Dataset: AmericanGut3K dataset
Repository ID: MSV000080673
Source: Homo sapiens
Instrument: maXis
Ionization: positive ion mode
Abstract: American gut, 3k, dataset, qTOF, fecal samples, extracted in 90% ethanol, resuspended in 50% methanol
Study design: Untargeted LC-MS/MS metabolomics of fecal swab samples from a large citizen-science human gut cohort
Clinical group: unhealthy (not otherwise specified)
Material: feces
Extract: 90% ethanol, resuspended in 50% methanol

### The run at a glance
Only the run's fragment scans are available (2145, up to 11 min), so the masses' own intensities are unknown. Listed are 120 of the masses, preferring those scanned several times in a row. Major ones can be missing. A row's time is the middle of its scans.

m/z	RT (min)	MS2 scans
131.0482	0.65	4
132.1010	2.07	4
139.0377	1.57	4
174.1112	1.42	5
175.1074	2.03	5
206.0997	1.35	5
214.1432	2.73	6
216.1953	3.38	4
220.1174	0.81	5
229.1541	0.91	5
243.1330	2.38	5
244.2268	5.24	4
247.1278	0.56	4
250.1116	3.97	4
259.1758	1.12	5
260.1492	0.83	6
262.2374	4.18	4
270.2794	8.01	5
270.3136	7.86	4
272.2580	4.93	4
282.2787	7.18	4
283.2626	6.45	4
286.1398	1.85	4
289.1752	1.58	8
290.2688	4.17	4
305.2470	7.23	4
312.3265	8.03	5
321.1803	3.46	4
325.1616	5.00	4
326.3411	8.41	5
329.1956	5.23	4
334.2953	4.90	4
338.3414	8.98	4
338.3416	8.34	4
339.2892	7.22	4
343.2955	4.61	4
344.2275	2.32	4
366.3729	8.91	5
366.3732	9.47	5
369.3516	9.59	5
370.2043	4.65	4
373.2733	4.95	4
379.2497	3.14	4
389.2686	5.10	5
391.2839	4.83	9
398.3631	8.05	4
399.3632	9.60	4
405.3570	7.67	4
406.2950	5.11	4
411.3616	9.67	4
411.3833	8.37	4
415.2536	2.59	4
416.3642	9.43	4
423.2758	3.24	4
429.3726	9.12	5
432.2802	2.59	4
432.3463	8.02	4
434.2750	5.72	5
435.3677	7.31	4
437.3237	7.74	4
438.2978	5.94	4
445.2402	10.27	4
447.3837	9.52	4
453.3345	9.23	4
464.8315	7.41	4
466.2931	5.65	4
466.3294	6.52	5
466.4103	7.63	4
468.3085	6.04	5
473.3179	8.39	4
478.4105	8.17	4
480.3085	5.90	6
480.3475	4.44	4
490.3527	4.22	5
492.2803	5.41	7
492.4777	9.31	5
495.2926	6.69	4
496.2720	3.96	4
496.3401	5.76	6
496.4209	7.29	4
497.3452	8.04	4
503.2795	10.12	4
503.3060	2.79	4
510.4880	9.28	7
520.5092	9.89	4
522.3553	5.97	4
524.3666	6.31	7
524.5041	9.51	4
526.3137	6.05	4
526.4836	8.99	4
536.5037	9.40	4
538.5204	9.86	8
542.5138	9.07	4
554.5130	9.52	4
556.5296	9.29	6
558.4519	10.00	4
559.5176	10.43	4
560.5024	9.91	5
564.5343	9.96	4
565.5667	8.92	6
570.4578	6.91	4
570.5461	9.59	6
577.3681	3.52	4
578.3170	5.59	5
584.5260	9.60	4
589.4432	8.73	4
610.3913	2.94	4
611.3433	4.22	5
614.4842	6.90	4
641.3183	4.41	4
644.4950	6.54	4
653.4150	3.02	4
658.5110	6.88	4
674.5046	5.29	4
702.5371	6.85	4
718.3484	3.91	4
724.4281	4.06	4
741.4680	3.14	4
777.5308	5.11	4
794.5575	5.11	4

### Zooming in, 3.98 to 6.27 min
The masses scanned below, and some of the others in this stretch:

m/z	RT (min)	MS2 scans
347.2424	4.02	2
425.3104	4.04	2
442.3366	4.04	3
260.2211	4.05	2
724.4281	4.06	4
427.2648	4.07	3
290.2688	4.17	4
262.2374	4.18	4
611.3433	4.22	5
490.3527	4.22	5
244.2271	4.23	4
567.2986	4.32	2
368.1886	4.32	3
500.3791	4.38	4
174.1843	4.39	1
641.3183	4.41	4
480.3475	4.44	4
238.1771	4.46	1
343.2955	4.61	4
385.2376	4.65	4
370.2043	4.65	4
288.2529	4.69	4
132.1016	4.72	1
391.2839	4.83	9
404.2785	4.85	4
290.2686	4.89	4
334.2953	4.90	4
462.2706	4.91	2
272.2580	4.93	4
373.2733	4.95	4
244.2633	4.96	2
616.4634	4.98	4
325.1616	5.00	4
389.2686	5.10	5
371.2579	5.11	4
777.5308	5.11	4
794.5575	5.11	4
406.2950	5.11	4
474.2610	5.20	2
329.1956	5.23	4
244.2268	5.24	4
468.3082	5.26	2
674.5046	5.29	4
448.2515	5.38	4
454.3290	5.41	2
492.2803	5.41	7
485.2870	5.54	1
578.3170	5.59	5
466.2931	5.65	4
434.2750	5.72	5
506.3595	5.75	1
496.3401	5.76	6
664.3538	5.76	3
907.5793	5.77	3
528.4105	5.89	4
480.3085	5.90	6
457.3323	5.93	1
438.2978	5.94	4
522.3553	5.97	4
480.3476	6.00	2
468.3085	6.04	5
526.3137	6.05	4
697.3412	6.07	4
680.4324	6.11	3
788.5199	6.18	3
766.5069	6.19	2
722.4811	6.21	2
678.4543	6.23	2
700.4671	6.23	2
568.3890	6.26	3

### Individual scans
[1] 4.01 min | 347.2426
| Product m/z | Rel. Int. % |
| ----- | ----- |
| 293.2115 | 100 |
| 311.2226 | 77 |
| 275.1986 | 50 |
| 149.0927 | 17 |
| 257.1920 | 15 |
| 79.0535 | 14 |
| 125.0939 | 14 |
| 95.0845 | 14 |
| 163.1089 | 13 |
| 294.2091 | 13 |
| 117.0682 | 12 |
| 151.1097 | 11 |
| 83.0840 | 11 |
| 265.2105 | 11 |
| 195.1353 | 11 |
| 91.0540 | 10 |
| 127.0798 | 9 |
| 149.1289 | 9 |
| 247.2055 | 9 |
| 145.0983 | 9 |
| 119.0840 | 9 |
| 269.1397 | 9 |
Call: Ion formula probably C18H35O6+. A better scan would help confirm this.

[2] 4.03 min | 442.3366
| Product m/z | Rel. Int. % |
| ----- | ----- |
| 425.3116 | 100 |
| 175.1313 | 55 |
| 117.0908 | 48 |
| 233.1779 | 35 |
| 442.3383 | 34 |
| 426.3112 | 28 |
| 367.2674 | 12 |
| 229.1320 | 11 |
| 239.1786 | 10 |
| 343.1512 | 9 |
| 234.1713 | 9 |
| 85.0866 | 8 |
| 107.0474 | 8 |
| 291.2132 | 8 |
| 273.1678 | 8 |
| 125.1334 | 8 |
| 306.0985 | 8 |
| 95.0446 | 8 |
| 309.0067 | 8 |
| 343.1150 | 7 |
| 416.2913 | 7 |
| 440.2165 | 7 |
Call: Ion formula probably C21H48NO8+. A better scan would help confirm this.

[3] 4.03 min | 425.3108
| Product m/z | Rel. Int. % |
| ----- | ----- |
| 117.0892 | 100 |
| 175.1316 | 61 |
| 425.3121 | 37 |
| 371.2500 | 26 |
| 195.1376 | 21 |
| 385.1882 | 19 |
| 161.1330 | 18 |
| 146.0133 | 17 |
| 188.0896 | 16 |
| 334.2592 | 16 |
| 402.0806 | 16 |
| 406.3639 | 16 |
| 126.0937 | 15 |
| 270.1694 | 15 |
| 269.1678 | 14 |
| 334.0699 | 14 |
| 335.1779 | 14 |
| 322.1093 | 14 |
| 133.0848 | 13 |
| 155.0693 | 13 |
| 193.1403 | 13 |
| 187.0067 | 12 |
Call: Likely PPG (7), CC(O)COC(C)COC(C)COC(C)COC(C)COC(C)COC(C)CO or a close isomer (C21H44O8, [M+H]+).

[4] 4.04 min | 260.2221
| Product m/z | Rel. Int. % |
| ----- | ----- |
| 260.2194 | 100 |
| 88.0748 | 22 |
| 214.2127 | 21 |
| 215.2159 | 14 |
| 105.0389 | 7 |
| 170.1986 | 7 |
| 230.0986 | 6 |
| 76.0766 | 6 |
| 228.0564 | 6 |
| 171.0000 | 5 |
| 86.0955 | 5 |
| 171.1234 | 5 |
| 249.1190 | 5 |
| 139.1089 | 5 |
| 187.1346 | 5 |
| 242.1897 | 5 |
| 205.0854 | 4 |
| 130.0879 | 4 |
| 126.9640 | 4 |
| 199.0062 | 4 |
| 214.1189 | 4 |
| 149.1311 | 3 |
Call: C14H30NO3+; most likely C14H29NO3 as [M+H]+. No structure assigned.

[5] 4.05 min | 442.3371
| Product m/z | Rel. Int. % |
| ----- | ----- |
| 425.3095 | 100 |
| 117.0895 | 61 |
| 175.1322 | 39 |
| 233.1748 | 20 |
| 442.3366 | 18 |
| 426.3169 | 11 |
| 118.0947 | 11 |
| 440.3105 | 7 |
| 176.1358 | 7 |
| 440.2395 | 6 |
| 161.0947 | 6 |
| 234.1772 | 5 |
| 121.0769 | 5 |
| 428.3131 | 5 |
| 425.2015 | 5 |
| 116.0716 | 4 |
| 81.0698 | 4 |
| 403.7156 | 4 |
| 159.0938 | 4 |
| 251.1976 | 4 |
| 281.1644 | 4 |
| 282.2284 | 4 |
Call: Comes out with scan 3, and the two masses fit one molecule, C21H44O8, as [M+H]+ there and [M+NH4]+ here. [M+NH4]+ of C21H44O8; a weak lead is PPG (7), CC(O)COC(C)COC(C)COC(C)COC(C)COC(C)COC(C)CO or something close to it. (p = 0.55). Likely class: Organooxygen compounds.
Annotated peaks: 81.0698 = C6H9+ | 117.0895 = C6H13O2+ | 161.0947 = C11H13O+ | 175.1322 = C9H19O3+ | 233.1748 = C12H25O4+ | 425.3095 = C21H45O8+ (loss of NH3) | 442.3366 = C21H48NO8+ (precursor)
Possible structures for C21H44O8 [M+NH4]+ (probability): 22% PPG (7), CC(O)COC(C)COC(C)COC(C)COC(C)COC(C)COC(C)CO | 10% OCCCOCCCOCCCOCCCOCCCOCCCOCCCO | 5% CC(O)COCC(C)OCC(C)OCC(C)OCC(C)OCC(C)OCC(C)O | 63% other

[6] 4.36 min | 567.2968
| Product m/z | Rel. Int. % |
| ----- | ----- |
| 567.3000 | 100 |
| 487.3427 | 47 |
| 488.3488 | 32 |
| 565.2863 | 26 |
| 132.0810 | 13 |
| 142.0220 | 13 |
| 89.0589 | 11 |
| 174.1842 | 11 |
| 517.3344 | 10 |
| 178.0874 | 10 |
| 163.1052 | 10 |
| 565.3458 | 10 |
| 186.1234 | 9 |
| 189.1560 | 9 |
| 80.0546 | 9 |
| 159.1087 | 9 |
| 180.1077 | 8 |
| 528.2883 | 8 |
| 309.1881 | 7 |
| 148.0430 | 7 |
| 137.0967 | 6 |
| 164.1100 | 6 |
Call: Small ions: 174.1842 C10H24NO+, 132.0810 C9H10N+, 89.0589 C4H9O2+. Commonly read as 89.0589 (polyethylene glycol unit), though other structures fit. No confident formula. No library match.

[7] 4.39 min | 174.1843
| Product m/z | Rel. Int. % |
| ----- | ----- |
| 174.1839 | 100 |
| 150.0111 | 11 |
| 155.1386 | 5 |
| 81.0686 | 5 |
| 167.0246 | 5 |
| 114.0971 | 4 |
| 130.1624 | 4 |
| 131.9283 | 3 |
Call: Ion formula probably C10H24NO+. May be an in-source fragment.

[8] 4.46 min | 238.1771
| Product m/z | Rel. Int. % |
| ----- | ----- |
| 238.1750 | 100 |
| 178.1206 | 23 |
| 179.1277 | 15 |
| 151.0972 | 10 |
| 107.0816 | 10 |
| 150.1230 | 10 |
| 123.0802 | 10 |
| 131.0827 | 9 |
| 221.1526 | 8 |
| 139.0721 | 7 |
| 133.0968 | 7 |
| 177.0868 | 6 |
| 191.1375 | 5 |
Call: Composition C12H25NNaO2+; not identified further. Another ion of the same compound would help confirm this.

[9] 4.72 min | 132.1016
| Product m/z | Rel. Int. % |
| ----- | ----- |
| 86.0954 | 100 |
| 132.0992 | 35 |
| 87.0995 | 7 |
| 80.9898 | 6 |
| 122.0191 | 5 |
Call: C6H14NO2+; most likely C6H13NO2 as [M+H]+. No structure assigned. (p = 0.94). Likely class: Carboxylic acids and derivatives.
Annotated peaks: 86.0954 = C5H12N+ (loss of CH2O2)
Possible structures for C6H13NO2 [M+H]+ (probability): 29% Leucine, CC(C)CC(N)C(=O)O | 7% Isoleucine, CCC(C)C(N)C(=O)O | 64% other

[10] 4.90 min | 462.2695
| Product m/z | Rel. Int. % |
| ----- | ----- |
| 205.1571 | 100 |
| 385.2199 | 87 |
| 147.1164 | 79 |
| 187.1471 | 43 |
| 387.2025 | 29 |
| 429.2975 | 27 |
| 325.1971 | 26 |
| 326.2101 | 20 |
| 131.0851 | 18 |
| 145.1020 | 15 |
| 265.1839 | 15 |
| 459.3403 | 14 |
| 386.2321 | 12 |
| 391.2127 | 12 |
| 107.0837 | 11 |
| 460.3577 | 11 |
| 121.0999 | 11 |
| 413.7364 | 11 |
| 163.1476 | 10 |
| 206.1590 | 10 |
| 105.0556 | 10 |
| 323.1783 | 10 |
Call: Composition C22H40NO9+; not identified further. (p = 0.93).
Annotated peaks: 121.0999 = C9H13+ | 131.0851 = C10H11+ | 147.1164 = C11H15+ | 163.1476 = C12H19+ | 187.1471 = C14H19+ | 205.1571 = C14H21O+ | 325.1971 = C18H29O5+ | 326.2101 = C21H28NO2+ | 385.2199 = C20H33O7+ (loss of C2H7NO2)

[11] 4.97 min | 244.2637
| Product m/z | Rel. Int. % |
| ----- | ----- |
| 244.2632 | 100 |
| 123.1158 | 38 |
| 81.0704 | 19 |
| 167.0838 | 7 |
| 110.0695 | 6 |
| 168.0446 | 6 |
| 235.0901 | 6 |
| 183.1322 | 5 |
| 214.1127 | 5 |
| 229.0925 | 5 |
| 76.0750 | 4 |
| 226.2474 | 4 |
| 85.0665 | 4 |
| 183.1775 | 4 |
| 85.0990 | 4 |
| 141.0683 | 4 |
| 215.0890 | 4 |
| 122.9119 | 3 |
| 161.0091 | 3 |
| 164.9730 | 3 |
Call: C15H34NO+; most likely C15H33NO as [M+H]+. No structure assigned.

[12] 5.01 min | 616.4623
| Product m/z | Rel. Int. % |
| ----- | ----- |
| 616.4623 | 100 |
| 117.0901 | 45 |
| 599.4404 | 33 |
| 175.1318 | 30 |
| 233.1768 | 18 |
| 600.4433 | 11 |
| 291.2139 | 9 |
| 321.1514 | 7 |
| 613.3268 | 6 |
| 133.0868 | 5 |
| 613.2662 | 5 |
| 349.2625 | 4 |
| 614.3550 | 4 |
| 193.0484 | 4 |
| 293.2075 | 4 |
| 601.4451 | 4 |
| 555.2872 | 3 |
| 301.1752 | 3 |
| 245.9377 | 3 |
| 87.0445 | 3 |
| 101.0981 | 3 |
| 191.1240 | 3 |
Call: Composition C30H66NO11+; not identified further. Another ion of the same compound would help confirm this. (p = 0.94).
Annotated peaks: 87.0445 = C4H7O2+ | 117.0901 = C6H13O2+ | 175.1318 = C9H19O3+ | 193.0484 = C10H9O4+ | 233.1768 = C15H23NO+• | 291.2139 = C15H31O5+ | 293.2075 = C18H29O3+ | 321.1514 = C14H25O8+ | 616.4623 = C30H66NO11+ (precursor)

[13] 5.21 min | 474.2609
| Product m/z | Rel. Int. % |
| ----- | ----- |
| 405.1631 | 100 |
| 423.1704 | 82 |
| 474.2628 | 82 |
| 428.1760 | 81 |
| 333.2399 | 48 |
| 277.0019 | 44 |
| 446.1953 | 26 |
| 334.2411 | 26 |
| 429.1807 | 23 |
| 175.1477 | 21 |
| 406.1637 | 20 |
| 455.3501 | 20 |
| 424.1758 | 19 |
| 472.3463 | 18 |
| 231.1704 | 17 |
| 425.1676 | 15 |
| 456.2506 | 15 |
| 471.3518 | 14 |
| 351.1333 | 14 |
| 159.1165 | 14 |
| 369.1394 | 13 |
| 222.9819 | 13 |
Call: lysophosphatidylethanolamine; LPE 18:4; C23H40NO7P; [M+H]+.
Annotated peaks: 159.1165 = C12H15+ | 175.1477 = C13H19+ | 333.2399 = C21H33O3+ | 456.2506 = C23H39NO6P+ (loss of H2O) | 474.2628 = C23H41NO7P+ (precursor)

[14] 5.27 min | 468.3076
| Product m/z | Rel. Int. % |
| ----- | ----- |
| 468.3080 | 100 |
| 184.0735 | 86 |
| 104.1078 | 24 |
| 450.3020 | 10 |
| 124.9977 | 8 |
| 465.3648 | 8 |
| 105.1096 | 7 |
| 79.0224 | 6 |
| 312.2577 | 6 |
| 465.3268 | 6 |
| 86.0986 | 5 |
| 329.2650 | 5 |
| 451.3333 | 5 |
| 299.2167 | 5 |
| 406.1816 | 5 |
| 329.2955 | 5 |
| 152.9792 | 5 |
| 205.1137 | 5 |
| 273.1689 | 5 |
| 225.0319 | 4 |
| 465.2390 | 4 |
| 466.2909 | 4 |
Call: Composition C22H47NO7P+; not identified further. (p = 1.00). Likely class: Glycerophospholipids.
Annotated peaks: 329.2650 = C19H37O4+ | 468.3080 = C22H47NO7P+ (precursor)

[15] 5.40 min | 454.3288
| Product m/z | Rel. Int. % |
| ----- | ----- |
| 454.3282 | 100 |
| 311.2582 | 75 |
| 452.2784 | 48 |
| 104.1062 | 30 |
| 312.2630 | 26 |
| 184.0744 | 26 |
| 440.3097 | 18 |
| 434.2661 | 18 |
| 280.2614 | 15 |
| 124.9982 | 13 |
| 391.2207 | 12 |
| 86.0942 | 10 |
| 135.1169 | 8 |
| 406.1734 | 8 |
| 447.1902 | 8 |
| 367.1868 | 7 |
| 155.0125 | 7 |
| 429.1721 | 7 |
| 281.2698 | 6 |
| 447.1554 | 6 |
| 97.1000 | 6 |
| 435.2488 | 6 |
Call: Ion formula probably C22H49NO6P+. (p = 0.57). Likely class: Glycerophospholipids.
Annotated peaks: 97.1000 = C7H13+ | 104.1062 = C5H14NO+ | 124.9982 = C2H6O4P+ | 135.1169 = C10H15+ | 311.2582 = C19H35O3+ | 440.3097 = C21H47NO6P+ (loss of CH2) | 454.3282 = C22H49NO6P+ (precursor)

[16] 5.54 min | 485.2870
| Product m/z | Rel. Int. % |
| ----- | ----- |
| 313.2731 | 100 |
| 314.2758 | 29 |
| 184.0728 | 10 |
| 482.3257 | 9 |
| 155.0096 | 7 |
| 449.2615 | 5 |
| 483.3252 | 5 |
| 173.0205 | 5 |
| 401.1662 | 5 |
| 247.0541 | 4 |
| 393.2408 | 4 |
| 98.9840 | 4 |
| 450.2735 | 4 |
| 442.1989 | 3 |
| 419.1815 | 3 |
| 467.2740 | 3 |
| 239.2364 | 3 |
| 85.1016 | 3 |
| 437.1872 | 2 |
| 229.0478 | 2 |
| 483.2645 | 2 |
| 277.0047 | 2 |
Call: Tentative: LPG 16:0 (C22H45O9P, [M+H]+). (lysophosphatidylglycerol).
Annotated peaks: 155.0096 = C3H8O5P+ | 173.0205 = C3H10O6P+ | 239.2364 = C16H31O+ | 313.2731 = C19H37O3+ | 449.2615 = C22H42O7P+ (loss of 2 H2O)

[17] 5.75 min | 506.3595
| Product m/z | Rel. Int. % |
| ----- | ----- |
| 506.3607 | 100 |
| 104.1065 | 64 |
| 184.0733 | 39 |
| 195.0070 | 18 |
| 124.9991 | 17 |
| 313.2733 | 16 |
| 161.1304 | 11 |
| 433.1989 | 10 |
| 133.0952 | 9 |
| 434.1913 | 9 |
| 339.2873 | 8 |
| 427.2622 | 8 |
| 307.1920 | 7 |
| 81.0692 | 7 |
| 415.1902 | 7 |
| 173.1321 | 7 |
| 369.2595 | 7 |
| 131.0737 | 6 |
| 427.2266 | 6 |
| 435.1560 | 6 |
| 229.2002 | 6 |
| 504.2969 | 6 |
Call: Ion formula probably C26H53NO6P+. (p = 0.85). Likely class: Glycerophospholipids.
Annotated peaks: 81.0692 = C6H9+ | 104.1065 = C5H14NO+ | 124.9991 = C2H6O4P+ | 161.1304 = C12H17+ | 173.1321 = C13H17+ | 313.2733 = C19H37O3+ | 339.2873 = C21H39O3+ | 506.3607 = C26H53NO6P+ (precursor)

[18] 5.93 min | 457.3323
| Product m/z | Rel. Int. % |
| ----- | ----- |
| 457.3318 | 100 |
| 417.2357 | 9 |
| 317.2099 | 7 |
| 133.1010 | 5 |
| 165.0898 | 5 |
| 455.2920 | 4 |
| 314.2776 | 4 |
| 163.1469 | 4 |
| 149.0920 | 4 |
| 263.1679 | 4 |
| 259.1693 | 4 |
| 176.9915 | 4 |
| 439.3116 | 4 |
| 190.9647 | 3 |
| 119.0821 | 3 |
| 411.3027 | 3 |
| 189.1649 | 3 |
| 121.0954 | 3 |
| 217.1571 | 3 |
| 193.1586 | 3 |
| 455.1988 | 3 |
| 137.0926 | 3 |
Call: Ion formula probably C29H45O4+.

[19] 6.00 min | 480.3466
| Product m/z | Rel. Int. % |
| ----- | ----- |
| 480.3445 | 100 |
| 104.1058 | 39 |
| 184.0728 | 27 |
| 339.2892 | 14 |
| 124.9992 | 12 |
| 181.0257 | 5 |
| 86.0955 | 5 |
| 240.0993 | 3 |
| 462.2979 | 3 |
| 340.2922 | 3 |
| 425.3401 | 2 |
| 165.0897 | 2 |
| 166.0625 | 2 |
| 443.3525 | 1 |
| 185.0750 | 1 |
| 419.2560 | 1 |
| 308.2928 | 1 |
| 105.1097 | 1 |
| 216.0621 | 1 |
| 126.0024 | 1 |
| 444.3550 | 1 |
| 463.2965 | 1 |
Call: C24H51NO6P+; most likely C24H50NO6P as [M+H]+. No structure assigned. (p = 0.95). Likely class: Glycerophospholipids.
Annotated peaks: 86.0955 = C5H12N+ | 104.1058 = C5H14NO+ | 124.9992 = C2H6O4P+ | 165.0897 = C10H13O2+ | 181.0257 = C5H10O5P+ | 184.0728 = C5H15NO4P+ | 339.2892 = C21H39O3+ | 480.3445 = C24H51NO6P+ (precursor)

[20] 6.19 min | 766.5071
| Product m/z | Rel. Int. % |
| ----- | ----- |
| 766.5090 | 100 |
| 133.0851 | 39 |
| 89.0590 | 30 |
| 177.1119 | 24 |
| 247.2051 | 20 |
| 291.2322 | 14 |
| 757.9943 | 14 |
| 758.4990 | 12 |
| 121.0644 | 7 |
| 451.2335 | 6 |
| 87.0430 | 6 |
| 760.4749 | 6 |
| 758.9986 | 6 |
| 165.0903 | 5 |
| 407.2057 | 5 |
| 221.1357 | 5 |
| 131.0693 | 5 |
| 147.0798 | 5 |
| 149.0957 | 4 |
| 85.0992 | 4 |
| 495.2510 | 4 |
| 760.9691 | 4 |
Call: Small ions: 149.0957 C10H13O+, 89.0590 C4H9O2+, 87.0430 C4H7O2+. Commonly read as 89.0590 (polyethylene glycol unit), though other structures fit. No confident formula. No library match.

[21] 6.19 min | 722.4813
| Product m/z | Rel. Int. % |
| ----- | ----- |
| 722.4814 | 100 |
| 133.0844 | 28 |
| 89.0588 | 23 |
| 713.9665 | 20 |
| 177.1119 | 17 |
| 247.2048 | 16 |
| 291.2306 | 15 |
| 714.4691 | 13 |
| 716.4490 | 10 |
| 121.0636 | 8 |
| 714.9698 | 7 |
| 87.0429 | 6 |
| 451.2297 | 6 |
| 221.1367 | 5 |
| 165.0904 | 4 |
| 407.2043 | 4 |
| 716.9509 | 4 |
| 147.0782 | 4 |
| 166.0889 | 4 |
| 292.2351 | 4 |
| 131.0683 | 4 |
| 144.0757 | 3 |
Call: Small ions: 89.0588 C4H9O2+, 87.0429 C4H7O2+. Commonly read as 89.0588 (polyethylene glycol unit), though other structures fit. No confident formula. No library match.

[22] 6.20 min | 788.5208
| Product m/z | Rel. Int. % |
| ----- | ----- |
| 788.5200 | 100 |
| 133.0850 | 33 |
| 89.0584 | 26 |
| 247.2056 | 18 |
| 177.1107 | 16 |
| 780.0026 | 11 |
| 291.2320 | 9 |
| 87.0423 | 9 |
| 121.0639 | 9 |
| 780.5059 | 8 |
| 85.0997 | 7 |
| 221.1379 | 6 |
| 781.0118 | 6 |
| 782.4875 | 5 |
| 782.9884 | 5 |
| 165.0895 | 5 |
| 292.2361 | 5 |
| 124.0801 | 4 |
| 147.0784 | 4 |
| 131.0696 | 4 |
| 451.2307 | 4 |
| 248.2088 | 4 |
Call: Small ions: 89.0584 C4H9O2+, 85.0997 C6H13+. Commonly read as 89.0584 (polyethylene glycol unit), though other structures fit. No confident formula. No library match.

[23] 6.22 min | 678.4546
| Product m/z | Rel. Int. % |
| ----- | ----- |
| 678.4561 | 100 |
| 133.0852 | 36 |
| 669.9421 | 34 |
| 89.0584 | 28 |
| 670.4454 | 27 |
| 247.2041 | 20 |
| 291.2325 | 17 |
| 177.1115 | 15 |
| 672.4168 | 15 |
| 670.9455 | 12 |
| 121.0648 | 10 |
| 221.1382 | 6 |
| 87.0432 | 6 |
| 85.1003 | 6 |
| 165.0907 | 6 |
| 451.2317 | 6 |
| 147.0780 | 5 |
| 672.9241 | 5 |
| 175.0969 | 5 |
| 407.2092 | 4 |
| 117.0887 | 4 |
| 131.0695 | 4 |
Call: Small ions: 121.0648 C8H9O+, 89.0584 C4H9O2+, 87.0432 C4H7O2+, 85.1003 C6H13+. Commonly read as 89.0584 (polyethylene glycol unit), though other structures fit. No confident formula. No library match.

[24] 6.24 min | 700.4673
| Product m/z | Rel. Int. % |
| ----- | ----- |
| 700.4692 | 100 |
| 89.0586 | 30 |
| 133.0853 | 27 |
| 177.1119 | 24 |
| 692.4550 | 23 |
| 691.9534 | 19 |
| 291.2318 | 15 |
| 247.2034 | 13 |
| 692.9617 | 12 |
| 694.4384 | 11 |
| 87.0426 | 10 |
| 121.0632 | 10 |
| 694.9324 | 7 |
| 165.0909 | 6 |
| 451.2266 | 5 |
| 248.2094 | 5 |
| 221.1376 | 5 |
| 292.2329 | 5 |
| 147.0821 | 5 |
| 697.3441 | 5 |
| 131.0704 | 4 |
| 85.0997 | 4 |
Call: Small ions: 165.0909 C10H13O2+, 131.0704 C6H11O3+, 89.0586 C4H9O2+, 87.0426 C4H7O2+, 85.0997 C6H13+. Commonly read as 89.0586 (polyethylene glycol unit), though other structures fit. No confident formula. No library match.

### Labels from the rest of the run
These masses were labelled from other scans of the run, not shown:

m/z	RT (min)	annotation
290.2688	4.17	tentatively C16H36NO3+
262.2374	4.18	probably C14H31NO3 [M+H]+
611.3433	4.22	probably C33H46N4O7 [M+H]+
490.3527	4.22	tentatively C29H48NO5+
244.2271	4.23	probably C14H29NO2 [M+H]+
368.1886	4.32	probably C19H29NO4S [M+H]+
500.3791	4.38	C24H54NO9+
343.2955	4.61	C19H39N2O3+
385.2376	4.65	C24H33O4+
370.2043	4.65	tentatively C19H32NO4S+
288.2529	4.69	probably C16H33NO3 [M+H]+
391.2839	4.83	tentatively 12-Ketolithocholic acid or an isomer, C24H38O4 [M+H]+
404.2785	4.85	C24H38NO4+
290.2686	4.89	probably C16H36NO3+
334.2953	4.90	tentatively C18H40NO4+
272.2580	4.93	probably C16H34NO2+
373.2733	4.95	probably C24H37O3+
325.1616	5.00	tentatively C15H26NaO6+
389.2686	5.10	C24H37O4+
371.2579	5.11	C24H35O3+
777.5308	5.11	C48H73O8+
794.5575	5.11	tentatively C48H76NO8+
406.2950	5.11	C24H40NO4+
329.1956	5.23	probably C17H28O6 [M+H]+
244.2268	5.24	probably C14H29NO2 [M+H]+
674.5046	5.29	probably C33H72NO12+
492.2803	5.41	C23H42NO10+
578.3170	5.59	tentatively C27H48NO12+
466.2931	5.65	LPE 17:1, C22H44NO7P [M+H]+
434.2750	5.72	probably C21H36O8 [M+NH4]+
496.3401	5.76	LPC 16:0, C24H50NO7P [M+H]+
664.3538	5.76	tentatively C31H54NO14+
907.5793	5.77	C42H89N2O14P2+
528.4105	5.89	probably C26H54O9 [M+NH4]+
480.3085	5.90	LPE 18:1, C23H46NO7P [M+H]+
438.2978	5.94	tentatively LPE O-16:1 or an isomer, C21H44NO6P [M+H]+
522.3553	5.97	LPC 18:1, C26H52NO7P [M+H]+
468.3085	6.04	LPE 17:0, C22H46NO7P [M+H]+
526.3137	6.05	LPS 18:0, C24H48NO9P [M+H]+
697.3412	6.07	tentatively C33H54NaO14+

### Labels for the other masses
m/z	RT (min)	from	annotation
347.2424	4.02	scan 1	tentatively C18H35O6+
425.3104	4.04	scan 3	likely PPG (7) or an isomer, C21H44O8 [M+H]+, usually a lab contaminant
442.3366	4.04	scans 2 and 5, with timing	probably [M+NH4]+ of the molecule that gives 425.3104 (likely PPG (7) or an isomer), usually a lab contaminant
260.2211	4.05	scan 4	probably C14H29NO3 [M+H]+
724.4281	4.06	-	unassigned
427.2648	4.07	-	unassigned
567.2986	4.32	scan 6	unassigned
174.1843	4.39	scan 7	tentatively C10H24NO+
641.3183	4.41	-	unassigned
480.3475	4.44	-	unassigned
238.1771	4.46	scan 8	probably C12H25NNaO2+
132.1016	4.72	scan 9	probably C6H13NO2 [M+H]+
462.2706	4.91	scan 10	C22H40NO9+
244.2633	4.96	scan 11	probably C15H33NO [M+H]+
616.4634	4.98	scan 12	probably C30H66NO11+
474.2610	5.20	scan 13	LPE 18:4, C23H40NO7P [M+H]+
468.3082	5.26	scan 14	C22H47NO7P+
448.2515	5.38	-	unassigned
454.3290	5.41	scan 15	tentatively C22H49NO6P+
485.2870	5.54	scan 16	tentatively LPG 16:0 or an isomer, C22H45O9P [M+H]+
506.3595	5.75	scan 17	tentatively C26H53NO6P+
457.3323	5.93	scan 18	tentatively C29H45O4+
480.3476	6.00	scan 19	probably C24H50NO6P [M+H]+
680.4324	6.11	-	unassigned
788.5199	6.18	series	probably an ethoxylated polymer, in a series with steps of C2H4O
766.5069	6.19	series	probably an ethoxylated polymer, in a series with steps of C2H4O
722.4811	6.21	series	probably an ethoxylated polymer, in a series with steps of C2H4O
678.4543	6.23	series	probably an ethoxylated polymer, in a series with steps of C2H4O
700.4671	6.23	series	probably an ethoxylated polymer, in a series with steps of C2H4O
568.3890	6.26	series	probably an ethoxylated polymer, in a series with steps of C2H4O

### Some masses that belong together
- At 4.04 min, 2 masses probably come from one molecule, likely PPG (7) or an isomer (C21H44O8), usually a lab contaminant: 425.3104 [M+H]+ and 442.3366 [M+NH4]+.